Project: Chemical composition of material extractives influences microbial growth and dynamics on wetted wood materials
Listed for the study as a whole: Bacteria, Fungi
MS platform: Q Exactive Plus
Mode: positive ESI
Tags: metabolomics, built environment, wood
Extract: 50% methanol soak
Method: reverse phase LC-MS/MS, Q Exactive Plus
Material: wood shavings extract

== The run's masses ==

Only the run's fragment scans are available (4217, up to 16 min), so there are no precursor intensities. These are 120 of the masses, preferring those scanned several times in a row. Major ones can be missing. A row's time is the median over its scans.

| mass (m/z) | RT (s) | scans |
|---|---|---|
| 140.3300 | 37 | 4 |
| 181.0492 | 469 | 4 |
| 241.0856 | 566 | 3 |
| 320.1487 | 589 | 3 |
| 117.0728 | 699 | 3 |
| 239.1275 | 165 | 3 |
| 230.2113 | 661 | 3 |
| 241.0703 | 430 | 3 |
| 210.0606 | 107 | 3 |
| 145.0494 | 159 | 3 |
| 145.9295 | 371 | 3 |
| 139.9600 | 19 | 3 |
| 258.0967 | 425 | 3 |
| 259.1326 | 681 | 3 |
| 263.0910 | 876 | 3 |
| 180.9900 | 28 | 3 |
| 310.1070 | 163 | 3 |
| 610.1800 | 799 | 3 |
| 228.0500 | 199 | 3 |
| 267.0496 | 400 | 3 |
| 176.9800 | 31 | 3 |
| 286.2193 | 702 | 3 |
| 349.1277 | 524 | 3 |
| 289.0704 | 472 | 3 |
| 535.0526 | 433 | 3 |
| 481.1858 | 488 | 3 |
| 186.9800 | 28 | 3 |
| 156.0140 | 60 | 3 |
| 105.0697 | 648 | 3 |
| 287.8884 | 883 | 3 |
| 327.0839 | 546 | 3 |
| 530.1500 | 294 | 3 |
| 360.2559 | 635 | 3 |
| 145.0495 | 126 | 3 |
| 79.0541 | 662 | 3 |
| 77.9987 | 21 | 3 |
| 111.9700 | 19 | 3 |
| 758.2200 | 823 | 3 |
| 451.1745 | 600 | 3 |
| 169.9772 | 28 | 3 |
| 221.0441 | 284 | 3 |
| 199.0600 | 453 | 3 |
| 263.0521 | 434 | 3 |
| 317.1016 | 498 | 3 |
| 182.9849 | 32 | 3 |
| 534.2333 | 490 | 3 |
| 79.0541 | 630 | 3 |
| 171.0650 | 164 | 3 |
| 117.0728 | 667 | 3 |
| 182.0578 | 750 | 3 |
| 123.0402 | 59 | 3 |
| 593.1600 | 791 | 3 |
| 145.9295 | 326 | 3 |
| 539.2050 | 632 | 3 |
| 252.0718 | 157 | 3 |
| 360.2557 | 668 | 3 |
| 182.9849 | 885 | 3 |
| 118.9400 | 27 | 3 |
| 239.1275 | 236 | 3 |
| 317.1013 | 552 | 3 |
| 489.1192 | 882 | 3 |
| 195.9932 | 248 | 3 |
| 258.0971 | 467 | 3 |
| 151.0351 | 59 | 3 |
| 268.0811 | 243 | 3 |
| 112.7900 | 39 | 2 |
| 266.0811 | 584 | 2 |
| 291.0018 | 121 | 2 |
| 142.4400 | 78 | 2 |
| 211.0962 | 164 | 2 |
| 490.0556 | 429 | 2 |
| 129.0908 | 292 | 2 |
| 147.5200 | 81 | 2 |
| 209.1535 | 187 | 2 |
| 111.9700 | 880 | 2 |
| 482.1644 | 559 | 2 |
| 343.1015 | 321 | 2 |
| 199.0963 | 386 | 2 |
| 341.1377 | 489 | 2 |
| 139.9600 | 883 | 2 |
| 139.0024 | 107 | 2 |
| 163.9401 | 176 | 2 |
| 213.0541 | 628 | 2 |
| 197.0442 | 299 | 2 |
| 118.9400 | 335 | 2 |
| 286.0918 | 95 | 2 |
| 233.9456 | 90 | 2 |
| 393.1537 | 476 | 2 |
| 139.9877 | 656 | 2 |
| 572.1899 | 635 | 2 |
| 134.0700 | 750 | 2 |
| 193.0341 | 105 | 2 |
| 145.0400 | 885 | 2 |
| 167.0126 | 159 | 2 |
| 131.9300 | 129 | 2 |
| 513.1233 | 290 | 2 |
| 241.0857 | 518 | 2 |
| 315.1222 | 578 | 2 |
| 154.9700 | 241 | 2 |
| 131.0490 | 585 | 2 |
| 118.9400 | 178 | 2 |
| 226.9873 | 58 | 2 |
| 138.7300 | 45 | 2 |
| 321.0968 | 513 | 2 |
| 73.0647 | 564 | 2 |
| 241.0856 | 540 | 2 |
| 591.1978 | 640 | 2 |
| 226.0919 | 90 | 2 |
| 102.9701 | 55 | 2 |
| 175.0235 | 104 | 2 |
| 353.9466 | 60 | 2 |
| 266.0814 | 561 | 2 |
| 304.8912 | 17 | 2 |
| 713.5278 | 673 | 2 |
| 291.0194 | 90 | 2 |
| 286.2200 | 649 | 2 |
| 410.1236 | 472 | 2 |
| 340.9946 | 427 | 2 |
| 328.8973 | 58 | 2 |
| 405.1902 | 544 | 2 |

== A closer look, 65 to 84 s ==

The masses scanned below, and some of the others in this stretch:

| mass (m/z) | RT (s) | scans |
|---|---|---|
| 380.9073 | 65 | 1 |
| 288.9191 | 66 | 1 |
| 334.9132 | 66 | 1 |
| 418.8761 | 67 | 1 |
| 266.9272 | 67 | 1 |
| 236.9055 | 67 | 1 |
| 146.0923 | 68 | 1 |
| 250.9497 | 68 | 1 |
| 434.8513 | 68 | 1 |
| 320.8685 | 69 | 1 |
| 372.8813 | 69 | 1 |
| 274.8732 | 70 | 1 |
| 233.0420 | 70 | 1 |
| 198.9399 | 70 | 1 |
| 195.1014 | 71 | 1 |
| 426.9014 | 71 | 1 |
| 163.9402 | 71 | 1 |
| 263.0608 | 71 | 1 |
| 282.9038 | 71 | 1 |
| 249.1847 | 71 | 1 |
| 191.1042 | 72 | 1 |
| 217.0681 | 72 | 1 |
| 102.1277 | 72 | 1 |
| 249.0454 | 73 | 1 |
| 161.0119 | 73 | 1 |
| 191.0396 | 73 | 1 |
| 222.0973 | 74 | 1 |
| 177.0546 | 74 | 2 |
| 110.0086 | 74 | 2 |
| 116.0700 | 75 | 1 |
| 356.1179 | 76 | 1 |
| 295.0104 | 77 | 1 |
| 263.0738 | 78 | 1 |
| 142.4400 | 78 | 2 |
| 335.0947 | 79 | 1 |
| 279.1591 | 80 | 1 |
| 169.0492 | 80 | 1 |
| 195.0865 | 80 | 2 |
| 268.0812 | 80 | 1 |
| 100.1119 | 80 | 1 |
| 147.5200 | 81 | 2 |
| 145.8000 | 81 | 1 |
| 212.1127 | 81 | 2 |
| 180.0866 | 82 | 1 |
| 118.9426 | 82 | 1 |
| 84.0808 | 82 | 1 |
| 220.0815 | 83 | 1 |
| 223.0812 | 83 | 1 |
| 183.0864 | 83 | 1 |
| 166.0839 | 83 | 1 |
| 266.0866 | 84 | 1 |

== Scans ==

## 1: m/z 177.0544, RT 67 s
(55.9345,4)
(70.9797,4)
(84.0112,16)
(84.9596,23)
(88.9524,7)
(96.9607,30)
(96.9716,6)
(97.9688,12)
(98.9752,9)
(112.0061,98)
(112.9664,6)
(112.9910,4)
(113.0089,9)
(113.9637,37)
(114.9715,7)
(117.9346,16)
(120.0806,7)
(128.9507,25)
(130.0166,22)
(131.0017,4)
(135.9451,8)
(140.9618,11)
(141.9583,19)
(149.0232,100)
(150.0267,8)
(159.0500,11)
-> Best ion formula, uncertain: C10H9O3+. A better scan would help confirm this. Much of the strong signal is not assigned to this ion.

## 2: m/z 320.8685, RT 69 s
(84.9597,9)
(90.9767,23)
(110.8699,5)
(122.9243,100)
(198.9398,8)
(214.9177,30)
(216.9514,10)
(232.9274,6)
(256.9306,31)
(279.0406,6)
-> Likely inorganic or metal-containing ion.

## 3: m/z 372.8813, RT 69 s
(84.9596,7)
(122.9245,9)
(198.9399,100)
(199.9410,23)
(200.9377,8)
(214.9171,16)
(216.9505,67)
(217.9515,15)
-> Likely inorganic or metal-containing ion.

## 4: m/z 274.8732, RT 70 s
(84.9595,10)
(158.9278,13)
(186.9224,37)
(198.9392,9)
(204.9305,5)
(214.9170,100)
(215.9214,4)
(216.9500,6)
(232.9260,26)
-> Likely inorganic or metal-containing ion.

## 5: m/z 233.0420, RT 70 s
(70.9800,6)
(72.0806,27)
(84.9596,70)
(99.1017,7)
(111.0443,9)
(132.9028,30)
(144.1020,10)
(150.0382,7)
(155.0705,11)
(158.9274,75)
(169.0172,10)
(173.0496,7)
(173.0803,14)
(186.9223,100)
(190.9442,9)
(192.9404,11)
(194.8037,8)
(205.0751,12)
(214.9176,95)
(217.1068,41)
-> Best ion formula, uncertain: C7H14KO6+. This ion alone may not settle the call. Much of the strong signal is not assigned to this ion.

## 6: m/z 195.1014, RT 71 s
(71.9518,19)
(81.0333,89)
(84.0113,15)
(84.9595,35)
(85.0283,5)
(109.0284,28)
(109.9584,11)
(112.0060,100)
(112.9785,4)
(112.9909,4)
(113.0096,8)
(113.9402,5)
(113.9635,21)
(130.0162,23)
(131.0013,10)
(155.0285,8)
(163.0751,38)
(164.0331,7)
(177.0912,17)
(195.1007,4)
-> C11H15O3+; most likely C11H14O3 as [M+H]+. No structure assigned. Much of the strong signal is not assigned to this ion.

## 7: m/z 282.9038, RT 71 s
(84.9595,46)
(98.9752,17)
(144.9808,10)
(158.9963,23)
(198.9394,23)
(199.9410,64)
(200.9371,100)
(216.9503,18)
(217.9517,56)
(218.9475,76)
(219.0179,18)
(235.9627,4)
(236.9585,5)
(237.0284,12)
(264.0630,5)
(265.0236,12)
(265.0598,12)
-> Likely inorganic or metal-containing ion.

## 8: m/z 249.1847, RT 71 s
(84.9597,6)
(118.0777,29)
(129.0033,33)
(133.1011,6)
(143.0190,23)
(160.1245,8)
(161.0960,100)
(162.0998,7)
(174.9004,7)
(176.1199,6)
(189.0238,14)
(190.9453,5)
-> C16H25O2+; most likely C16H24O2 as [M+H]+. No structure assigned.
Fragment ions: m/z 133.1011 C10H13+; m/z 161.0960 C11H13O+ (C5H12O lost)

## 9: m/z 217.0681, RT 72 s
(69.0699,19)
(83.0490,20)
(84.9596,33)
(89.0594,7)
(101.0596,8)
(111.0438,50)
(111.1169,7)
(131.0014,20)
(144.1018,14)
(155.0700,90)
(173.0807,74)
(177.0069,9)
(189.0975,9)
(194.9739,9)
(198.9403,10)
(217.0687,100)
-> The ion is C7H14NaO6+. This ion alone may not settle the call.

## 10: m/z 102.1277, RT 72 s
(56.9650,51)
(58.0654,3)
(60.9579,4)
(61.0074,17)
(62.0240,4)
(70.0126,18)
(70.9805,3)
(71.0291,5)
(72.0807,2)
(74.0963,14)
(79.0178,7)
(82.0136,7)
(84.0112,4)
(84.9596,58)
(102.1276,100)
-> The ion is C6H16N+. Much of the strong signal is not assigned to this ion.

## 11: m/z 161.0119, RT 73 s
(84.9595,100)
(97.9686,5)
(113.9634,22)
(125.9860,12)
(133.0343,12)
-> Likely inorganic or metal-containing ion.

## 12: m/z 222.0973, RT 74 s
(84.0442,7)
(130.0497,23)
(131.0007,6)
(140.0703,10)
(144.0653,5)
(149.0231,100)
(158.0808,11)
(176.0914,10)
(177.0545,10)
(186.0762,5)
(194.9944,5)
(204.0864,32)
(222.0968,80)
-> C8H16NO6+; most likely C8H15NO6 as [M+H]+. No structure assigned.

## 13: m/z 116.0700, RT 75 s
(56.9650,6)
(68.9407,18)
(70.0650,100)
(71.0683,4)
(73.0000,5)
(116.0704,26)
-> Tentatively Proline, O=C(O)C1CCCN1 (C5H9NO2, [M+H]+). A better scan would help confirm this.
Ranked candidates for C5H9NO2 [M+H]+: Proline, O=C(O)C1CCCN1 (67%); something else (33%)
Fragment ions: m/z 70.0650 C4H8N+ (CH2O2 lost); m/z 116.0704 C5H10NO2+ precursor

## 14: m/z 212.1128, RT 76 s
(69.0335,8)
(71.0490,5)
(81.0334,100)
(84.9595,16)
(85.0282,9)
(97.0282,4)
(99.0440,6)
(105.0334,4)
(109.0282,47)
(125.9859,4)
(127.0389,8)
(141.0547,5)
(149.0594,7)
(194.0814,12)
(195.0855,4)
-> Tentatively Quebrachitol, COC1C(O)C(O)C(O)C(O)C1O or a related isomer (C7H14O6, [M+NH4]+). Class: Organooxygen compounds.
Ranked candidates for C7H14O6 [M+NH4]+: Quebrachitol, COC1C(O)C(O)C(O)C(O)C1O (38%); something else (62%)
Fragment ions: m/z 69.0335 C4H5O+; m/z 71.0490 C4H7O+; m/z 81.0334 C5H5O+; m/z 85.0282 C4H5O2+; m/z 97.0282 C5H5O2+; m/z 99.0440 C5H7O2+; m/z 105.0334 C7H5O+; m/z 109.0282 C6H5O2+; m/z 127.0389 C6H7O3+; m/z 141.0547 C7H9O3+

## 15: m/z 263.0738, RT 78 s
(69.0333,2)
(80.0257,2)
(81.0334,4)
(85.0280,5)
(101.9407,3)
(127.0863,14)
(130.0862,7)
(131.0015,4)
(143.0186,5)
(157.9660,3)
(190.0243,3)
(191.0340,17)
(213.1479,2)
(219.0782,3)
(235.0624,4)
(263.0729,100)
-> Best ion formula, uncertain: C8H16NaO8+. This ion alone may not settle the call.

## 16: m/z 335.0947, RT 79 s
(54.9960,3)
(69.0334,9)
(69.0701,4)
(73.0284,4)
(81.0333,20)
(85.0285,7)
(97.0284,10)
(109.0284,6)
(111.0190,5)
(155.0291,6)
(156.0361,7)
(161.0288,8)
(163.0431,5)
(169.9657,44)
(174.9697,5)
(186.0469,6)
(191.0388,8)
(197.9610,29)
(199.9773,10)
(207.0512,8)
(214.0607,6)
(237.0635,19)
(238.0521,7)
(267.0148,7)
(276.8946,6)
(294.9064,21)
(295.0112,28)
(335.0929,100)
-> The ion is C11H20NaO10+. This ion alone may not settle the call.

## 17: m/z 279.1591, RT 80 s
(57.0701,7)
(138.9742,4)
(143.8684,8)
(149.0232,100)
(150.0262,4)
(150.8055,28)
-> C16H23O4+; most likely C16H22O4 as [M+H]+. No structure assigned.
Fragment ions: m/z 57.0701 C4H9+; m/z 149.0232 C8H5O3+

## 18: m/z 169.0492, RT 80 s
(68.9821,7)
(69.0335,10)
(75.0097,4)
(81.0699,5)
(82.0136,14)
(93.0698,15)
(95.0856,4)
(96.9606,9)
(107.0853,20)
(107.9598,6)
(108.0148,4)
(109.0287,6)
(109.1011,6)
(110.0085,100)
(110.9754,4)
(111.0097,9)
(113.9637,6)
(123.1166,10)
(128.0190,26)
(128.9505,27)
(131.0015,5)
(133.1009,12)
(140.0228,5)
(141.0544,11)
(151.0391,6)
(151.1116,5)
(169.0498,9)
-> C8H9O4+; most likely C8H8O4 as [M+H]+. No structure assigned. Much of the strong signal is not assigned to this ion.

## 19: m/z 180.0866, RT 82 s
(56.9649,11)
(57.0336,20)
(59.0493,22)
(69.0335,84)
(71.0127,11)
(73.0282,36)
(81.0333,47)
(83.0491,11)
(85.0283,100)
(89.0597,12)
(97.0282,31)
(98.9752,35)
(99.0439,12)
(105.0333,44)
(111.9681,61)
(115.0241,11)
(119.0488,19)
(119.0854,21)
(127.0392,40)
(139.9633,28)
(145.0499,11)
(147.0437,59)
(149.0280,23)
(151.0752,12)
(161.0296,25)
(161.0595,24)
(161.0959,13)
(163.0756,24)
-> C6H14NO5+; most likely C6H10O5 as [M+NH4]+. No structure assigned.
Ranked candidates: 1,6-anhydro-b-glucose, OC1C2COC(O2)C(O)C1O as [M+NH4]+ (47%); 3,6-anhydro-galactose, OC1OC2COC(C1O)C2O as [M+NH4]+ (11%); 2-amino-6-(hydroxymethyl)oxane-3,4,5-triol, NC1OC(CO)C(O)C(O)C1O as [M+H]+ (6%); something else (36%)
Fragment ions: m/z 57.0336 C3H5O+; m/z 59.0493 C3H7O+; m/z 69.0335 C4H5O+; m/z 71.0127 C3H3O2+; m/z 73.0282 C3H5O2+; m/z 81.0333 C5H5O+; m/z 83.0491 C5H7O+; m/z 85.0283 C4H5O2+; m/z 89.0597 C4H9O2+ (C2H5NO3 lost); m/z 97.0282 C5H5O2+; m/z 99.0439 C5H7O2+; m/z 127.0392 C6H7O3+ (2 H2O + NH3 lost); m/z 145.0499 C6H9O4+ (H2O + NH3 lost)

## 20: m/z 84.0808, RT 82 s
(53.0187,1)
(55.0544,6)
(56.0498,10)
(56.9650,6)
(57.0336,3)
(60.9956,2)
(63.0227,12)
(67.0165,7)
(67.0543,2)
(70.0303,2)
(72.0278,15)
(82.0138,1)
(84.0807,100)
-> The ion is C5H10N+. A better scan would help confirm this.

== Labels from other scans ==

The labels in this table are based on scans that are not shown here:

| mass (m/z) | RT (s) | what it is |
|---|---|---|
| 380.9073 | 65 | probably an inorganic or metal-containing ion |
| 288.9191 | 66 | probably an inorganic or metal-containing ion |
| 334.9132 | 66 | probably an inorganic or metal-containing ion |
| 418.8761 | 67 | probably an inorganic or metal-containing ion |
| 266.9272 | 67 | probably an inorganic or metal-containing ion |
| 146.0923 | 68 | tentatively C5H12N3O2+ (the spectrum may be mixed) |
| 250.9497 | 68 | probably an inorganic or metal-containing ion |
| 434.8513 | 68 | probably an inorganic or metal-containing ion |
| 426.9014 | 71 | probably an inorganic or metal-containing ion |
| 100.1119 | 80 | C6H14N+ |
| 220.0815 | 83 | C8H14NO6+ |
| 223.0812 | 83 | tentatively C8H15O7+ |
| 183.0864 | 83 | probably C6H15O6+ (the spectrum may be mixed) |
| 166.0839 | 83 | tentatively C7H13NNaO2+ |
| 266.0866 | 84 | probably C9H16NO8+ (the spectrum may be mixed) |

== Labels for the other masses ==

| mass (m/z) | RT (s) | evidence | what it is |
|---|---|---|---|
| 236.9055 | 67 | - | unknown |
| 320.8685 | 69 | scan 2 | probably an inorganic or metal-containing ion |
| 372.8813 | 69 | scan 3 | probably an inorganic or metal-containing ion |
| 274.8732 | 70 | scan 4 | probably an inorganic or metal-containing ion |
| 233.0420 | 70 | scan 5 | tentatively C7H14KO6+ (the spectrum may be mixed) |
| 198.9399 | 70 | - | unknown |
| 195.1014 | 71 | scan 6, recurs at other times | probably C11H14O3 [M+H]+ (the spectrum may be mixed) (perhaps background, or a peak's tail) |
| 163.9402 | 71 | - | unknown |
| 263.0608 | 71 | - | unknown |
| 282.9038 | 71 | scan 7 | probably an inorganic or metal-containing ion |
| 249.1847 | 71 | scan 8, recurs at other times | probably C16H24O2 [M+H]+ (perhaps background, or a peak's tail) |
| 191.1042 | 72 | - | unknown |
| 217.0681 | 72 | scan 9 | probably C7H14NaO6+ |
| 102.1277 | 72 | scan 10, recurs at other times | probably C6H16N+ (the spectrum may be mixed) (perhaps background, or a peak's tail) |
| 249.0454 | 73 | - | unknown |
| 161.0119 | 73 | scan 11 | probably an inorganic or metal-containing ion |
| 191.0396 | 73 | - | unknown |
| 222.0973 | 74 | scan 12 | probably C8H15NO6 [M+H]+ |
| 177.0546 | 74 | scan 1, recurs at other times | tentatively C10H9O3+ (the spectrum may be mixed) (perhaps background, or a peak's tail) |
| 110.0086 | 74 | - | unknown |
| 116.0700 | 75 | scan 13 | tentatively Proline, C5H9NO2 [M+H]+ |
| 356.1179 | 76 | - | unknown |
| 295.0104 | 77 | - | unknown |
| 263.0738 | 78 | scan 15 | tentatively C8H16NaO8+ |
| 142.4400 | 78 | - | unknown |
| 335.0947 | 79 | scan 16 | probably C11H20NaO10+ |
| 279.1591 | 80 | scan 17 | probably C16H22O4 [M+H]+ |
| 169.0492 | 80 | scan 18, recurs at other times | probably C8H8O4 [M+H]+ (the spectrum may be mixed) (perhaps background, or a peak's tail) |
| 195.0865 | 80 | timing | probably [M+H]+ of the molecule that gives 212.1127 (tentatively Quebrachitol or an isomer) |
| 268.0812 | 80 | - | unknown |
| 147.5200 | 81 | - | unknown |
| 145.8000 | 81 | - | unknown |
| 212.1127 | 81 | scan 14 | tentatively Quebrachitol or an isomer, C7H14O6 [M+NH4]+ |
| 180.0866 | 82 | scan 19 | probably C6H10O5 [M+NH4]+ |
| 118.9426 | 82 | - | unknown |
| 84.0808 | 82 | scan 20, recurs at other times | probably C5H10N+ (perhaps background, or a peak's tail) |

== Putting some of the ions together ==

- At 81 s, 2 masses probably come from one molecule, tentatively Quebrachitol or an isomer (C7H14O6): 212.1127 [M+NH4]+ and 195.0865 [M+H]+.